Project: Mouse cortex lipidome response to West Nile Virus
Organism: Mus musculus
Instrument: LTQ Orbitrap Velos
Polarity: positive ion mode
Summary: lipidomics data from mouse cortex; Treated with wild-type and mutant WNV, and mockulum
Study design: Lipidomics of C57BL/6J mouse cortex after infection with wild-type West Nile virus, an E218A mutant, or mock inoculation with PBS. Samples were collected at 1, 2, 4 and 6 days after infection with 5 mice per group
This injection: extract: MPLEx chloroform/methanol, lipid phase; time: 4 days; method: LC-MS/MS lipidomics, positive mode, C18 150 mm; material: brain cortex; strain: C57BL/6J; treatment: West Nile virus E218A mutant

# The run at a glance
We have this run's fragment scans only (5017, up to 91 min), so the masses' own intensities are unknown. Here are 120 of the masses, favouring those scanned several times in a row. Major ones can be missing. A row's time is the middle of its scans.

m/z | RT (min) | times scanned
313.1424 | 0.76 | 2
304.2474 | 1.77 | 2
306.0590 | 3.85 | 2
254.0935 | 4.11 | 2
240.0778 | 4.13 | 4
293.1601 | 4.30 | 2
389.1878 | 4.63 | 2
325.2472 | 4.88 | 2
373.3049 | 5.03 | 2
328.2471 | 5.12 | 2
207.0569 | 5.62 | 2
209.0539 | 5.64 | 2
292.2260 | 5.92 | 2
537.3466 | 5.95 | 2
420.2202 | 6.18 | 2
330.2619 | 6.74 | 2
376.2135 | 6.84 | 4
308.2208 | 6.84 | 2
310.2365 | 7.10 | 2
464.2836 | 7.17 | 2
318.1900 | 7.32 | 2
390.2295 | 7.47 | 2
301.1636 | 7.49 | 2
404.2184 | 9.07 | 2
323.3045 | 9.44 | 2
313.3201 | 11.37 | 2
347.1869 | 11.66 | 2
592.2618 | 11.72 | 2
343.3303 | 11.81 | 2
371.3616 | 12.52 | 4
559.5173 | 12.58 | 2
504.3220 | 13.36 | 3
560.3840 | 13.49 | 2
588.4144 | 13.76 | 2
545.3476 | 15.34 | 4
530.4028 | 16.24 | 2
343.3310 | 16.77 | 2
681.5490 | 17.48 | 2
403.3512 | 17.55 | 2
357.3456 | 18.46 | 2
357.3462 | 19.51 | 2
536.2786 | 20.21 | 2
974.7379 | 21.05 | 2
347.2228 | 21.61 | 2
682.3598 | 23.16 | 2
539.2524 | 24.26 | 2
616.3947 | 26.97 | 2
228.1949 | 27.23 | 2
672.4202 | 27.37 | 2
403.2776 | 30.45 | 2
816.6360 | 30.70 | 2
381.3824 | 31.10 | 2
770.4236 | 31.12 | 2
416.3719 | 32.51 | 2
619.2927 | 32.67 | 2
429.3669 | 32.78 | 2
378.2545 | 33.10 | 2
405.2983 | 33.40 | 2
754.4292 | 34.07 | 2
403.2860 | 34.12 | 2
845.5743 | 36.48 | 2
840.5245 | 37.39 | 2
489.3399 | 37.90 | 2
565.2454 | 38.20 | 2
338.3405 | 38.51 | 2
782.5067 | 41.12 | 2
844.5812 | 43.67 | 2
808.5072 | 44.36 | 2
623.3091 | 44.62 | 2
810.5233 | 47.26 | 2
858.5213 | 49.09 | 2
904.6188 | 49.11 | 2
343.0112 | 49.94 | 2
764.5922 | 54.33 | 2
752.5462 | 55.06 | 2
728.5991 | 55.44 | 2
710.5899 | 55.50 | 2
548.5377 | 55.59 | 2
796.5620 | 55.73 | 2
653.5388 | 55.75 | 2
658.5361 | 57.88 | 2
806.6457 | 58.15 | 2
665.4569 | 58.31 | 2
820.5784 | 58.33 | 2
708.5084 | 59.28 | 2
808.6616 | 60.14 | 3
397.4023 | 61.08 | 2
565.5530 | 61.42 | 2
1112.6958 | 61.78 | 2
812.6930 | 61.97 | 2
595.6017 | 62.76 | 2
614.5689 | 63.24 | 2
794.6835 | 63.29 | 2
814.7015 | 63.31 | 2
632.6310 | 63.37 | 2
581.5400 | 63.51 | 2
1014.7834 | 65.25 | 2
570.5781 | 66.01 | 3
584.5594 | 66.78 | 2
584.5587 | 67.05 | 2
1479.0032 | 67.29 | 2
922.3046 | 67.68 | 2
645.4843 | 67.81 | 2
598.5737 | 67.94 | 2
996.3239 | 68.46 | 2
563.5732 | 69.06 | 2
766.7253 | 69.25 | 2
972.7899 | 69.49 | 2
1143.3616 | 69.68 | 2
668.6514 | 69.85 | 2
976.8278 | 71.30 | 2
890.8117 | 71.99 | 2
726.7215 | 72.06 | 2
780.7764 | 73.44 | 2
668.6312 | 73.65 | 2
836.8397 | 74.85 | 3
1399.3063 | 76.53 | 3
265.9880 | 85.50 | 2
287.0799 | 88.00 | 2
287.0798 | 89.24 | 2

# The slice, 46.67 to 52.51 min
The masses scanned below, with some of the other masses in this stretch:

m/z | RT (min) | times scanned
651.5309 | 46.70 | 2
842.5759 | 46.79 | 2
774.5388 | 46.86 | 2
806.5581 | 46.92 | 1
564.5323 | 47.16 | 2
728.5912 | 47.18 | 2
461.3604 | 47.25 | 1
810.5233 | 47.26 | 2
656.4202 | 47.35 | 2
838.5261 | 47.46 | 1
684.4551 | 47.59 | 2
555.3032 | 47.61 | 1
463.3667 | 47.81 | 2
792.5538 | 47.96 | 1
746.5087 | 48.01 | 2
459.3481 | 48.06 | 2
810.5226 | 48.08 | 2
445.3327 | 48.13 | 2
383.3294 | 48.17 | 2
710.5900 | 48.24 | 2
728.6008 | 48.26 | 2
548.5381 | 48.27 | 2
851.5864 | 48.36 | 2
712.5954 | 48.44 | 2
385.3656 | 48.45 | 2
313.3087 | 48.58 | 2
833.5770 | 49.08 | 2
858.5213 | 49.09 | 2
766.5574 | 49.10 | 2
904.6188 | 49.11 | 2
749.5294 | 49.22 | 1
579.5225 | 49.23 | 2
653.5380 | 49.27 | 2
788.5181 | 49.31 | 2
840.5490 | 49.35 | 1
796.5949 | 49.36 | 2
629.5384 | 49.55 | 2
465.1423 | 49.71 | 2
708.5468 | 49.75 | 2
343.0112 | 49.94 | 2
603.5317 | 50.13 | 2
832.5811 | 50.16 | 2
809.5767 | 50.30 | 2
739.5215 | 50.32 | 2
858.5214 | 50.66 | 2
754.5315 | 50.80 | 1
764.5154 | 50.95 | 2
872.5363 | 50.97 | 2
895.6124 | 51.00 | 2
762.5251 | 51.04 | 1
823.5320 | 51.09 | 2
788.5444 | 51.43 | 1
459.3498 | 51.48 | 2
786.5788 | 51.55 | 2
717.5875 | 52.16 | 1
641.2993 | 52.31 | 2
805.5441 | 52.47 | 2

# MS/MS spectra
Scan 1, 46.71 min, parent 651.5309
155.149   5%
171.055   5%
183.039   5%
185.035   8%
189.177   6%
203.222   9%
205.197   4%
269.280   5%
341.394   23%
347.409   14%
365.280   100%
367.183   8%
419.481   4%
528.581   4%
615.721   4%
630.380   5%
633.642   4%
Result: The ion is C43H71O4+. A better scan would help confirm this. Some main peaks are unassigned, so the spectrum may be mixed.

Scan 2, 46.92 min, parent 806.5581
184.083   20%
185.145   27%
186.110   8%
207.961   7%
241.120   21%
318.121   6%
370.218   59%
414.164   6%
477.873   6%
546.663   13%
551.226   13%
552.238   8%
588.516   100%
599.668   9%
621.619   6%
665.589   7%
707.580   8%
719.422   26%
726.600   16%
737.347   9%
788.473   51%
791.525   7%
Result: Ion formula probably C46H79NO8P+. The selected precursor is its M+2 isotope peak.

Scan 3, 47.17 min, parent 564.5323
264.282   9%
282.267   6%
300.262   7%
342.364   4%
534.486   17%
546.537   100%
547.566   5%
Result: Ion formula probably C36H70NO3+. A better scan would help confirm this. Some main peaks are unassigned, so the spectrum may be mixed.

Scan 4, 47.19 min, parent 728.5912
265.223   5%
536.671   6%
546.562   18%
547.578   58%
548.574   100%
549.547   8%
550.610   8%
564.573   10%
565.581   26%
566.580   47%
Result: Tentatively the lipid HexCer 36:2;O2 (C42H79NO8, [M+H]+). The selected precursor is its M+2 isotope peak. Confidence 0.62.

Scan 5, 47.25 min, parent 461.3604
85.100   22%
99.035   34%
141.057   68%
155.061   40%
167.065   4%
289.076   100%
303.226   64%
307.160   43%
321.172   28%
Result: Ion formula probably C29H49O4+. Another ion of the same compound would help confirm this. Some main peaks are unassigned, so the spectrum may be mixed.

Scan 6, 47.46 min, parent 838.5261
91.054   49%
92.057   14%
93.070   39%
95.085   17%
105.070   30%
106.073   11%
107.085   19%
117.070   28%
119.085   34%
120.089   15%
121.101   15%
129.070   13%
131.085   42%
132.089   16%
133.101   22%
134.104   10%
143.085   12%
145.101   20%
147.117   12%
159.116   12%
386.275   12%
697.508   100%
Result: Ion formula probably C49H75NO8P+. The selected precursor is its M+2 isotope peak. Confidence 0.70.

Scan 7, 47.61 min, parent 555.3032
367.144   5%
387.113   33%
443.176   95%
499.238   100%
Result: Ion C36H44O3P+, likely [M+H]+ of C36H43O3P; structure open. Confidence 0.86. Class: Benzene and substituted derivatives.
Fragment ions:
367.144 C22H24O3P+ loss of C14H20
387.113 C24H20O3P+ loss of C12H24
443.176 C28H28O3P+ loss of C8H16
499.238 C32H36O3P+ loss of C4H8

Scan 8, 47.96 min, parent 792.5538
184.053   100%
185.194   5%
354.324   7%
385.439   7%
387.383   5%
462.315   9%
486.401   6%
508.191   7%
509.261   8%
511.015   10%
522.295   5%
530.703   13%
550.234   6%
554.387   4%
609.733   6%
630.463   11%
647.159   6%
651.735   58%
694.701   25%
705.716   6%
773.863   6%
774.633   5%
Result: Ion formula probably C45H79NO8P+. A better scan would help confirm this.

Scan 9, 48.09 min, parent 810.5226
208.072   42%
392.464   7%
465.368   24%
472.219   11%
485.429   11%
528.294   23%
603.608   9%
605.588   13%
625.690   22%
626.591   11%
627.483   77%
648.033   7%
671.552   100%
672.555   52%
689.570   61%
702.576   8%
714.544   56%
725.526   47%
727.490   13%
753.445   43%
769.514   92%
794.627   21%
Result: The ion is C44H77NO10P+. A better scan would help confirm this.

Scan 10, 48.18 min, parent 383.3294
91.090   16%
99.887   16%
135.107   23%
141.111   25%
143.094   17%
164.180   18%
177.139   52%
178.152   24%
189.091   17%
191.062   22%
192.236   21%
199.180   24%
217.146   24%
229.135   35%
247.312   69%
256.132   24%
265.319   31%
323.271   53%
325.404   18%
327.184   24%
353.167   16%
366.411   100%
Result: The ion is C27H43O+. A better scan would help confirm this.

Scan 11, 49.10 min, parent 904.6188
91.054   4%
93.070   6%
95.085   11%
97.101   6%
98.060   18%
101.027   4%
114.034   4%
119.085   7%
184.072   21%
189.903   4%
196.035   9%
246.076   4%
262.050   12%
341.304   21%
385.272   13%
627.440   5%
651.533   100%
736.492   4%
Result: Small ions: 119.085 C9H11+, 98.060 C5H8NO+, 97.101 C7H13+, 95.085 C7H11+, 93.070 C7H9+. No formula scored well. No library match.

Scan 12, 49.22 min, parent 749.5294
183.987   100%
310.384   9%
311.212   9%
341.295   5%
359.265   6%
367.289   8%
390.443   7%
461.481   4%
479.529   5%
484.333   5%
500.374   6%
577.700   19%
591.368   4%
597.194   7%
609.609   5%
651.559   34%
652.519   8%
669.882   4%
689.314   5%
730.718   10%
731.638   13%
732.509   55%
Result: Ion formula probably C40H78O10P+. A better scan would help confirm this.

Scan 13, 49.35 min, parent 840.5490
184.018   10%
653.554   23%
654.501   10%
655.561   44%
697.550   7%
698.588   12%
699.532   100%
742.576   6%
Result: [M+H]+ of PE 44:10, C49H78NO8P (rule-based lipid annotation).
Fragment ions:
653.554 C46H71NO+•
698.588 C48H76NO2+ loss of CH3O6P
742.576 C49H76NO4+ loss of H3PO4

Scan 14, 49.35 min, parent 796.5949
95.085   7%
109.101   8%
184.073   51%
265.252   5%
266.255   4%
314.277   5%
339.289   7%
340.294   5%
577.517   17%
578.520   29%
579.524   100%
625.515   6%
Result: Small ions: 109.101 C8H13+, 95.085 C7H11+. No formula scored well. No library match.

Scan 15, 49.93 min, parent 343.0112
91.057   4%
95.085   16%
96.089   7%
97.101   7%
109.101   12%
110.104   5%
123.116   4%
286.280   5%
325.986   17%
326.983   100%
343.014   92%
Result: Losses from the precursor: NH3 to 325.986. Small ions: 109.101 C8H13+, 97.101 C7H13+, 95.085 C7H11+. Ranked ion formulas (unconfirmed): C15H13Cl2O5+ 0.08. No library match.

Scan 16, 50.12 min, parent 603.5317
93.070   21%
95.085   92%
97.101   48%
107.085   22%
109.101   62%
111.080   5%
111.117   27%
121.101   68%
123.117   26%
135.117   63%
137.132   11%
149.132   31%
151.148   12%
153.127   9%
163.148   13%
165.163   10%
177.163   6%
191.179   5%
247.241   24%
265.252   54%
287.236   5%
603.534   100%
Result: Ion C39H71O4+, likely [M+H-H2O]+ of C39H72O5; structure open. Confidence 0.96. Class: Glycerolipids.
Fragment ions:
93.070 C7H9+
95.085 C7H11+
97.101 C7H13+
107.085 C8H11+
109.101 C8H13+
111.080 C7H11O+
111.117 C8H15+
121.101 C9H13+
123.117 C9H15+
135.117 C10H15+
137.132 C10H17+
149.132 C11H17+
151.148 C11H19+
153.127 C10H17O+
163.148 C12H19+
165.163 C12H21+
177.163 C13H21+
191.179 C14H23+
247.241 C18H31+
265.252 C18H33O+
287.236 C20H31O+
603.534 C39H71O4+ precursor

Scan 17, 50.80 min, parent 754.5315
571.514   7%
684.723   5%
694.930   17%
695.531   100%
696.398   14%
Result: Ion formula probably C40H78NNaO8P+.

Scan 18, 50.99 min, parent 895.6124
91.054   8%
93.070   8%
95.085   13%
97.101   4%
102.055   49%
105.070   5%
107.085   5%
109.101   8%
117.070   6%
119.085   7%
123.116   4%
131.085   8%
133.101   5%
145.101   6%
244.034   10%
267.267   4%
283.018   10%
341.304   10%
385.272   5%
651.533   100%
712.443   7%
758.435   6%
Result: Tentatively the lipid PS 43:6 (C49H84NO10P, [M+NH4]+). Confidence 0.66.
Fragment ions:
91.054 C7H7+
93.070 C7H9+
95.085 C7H11+
97.101 C7H13+
102.055 C4H8NO2+
105.070 C8H9+
107.085 C8H11+
109.101 C8H13+
117.070 C9H9+
119.085 C9H11+
123.116 C9H15+
131.085 C10H11+
133.101 C10H13+
145.101 C11H13+
267.267 C18H35O+
341.304 C21H41O3+

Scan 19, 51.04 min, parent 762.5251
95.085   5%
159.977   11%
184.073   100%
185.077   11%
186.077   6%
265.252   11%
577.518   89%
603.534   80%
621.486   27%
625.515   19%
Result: Fragments are those of a phosphatidylserine. Mass fits PS 34:1, C40H76NO10P, as [M+H]+.
Fragment ions:
95.085 C7H11+
265.252 C18H33O+
577.518 C37H69O4+ loss of C3H8NO6P
603.534 C39H71O4+ loss of CH6NO6P
621.486 C34H70O7P+ loss of C6H7NO3
625.515 C34H74O7P+ loss of C6H3NO3

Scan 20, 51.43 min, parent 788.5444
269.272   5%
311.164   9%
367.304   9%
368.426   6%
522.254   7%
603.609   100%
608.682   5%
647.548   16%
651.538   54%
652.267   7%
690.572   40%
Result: Ion formula probably C42H79NO10P+. A better scan would help confirm this. Confidence 0.74.
Fragment ions:
311.164 C20H23O3+
603.609 C41H79O2+ loss of CNO8P

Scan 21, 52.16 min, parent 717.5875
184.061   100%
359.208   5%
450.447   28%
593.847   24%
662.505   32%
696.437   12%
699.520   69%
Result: Ion formula probably C40H82N2O6P+.

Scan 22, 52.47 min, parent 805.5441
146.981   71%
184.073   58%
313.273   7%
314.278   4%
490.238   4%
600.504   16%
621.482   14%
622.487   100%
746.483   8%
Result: No formula scored well. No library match. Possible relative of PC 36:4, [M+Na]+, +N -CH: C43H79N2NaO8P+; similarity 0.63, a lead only.

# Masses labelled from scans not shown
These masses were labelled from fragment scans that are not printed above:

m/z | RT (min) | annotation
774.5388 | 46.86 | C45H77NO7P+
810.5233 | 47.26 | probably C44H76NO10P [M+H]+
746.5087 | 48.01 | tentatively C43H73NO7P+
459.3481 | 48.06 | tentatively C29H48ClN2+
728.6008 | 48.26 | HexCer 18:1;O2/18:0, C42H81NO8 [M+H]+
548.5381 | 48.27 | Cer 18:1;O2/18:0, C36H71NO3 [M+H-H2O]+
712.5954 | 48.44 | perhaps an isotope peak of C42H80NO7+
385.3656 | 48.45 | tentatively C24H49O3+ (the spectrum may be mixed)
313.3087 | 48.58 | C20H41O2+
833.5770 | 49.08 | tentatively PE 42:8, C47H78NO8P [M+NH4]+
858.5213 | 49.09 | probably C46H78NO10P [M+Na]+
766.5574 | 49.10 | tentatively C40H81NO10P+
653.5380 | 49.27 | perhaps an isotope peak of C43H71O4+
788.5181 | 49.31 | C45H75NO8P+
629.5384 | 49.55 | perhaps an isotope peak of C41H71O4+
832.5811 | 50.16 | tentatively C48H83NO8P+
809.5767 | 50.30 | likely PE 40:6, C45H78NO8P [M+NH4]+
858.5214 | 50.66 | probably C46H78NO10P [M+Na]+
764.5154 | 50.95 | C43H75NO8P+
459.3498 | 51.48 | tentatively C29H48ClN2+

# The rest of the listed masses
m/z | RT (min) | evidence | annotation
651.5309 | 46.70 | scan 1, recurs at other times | probably C43H71O4+ (the spectrum may be mixed) (perhaps background, or a peak's tail)
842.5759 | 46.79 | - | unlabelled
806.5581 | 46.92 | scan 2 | perhaps an isotope peak of C46H79NO8P+
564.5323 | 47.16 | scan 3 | tentatively C36H70NO3+ (the spectrum may be mixed)
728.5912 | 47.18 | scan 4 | perhaps an isotope peak of C42H80NO8+
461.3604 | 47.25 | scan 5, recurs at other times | tentatively C29H49O4+ (the spectrum may be mixed) (perhaps background, or a peak's tail)
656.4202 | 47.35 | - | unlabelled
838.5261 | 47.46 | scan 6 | perhaps an isotope peak of C49H75NO8P+
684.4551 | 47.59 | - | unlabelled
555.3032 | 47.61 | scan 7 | probably C36H43O3P [M+H]+
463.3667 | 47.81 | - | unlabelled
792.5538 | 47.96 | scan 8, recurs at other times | tentatively C45H79NO8P+ (perhaps background, or a peak's tail)
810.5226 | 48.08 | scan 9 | probably C44H77NO10P+
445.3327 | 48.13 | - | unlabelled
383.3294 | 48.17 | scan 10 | probably C27H43O+
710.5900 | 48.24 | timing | probably [M+H-H2O]+ of the molecule that gives 728.6008 (HexCer 18:1;O2/18:0)
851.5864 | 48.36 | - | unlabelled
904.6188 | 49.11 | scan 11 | unlabelled
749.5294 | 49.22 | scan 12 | tentatively C40H78O10P+
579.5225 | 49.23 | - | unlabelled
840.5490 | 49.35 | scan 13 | PE 44:10, C49H78NO8P [M+H]+
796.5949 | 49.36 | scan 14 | unlabelled
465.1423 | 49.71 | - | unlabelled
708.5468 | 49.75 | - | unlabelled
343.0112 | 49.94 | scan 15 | unlabelled
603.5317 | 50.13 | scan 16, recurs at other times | probably C39H72O5 [M+H-H2O]+ (perhaps background, or a peak's tail)
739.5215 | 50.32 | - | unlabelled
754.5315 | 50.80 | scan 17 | tentatively C40H78NNaO8P+
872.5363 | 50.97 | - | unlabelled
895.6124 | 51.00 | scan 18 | tentatively PS 43:6, C49H84NO10P [M+NH4]+
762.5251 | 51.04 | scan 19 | PS 34:1, C40H76NO10P [M+H]+
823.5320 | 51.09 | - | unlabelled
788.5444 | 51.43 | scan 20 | tentatively C42H79NO10P+
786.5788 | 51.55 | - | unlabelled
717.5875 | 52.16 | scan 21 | tentatively C40H82N2O6P+
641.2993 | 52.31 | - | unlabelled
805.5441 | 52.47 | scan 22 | unlabelled

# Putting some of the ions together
- At 48.26 min, 2 masses probably come from one molecule, HexCer 18:1;O2/18:0 (C42H81NO8): 728.6008 [M+H]+ and 710.5900 [M+H-H2O]+.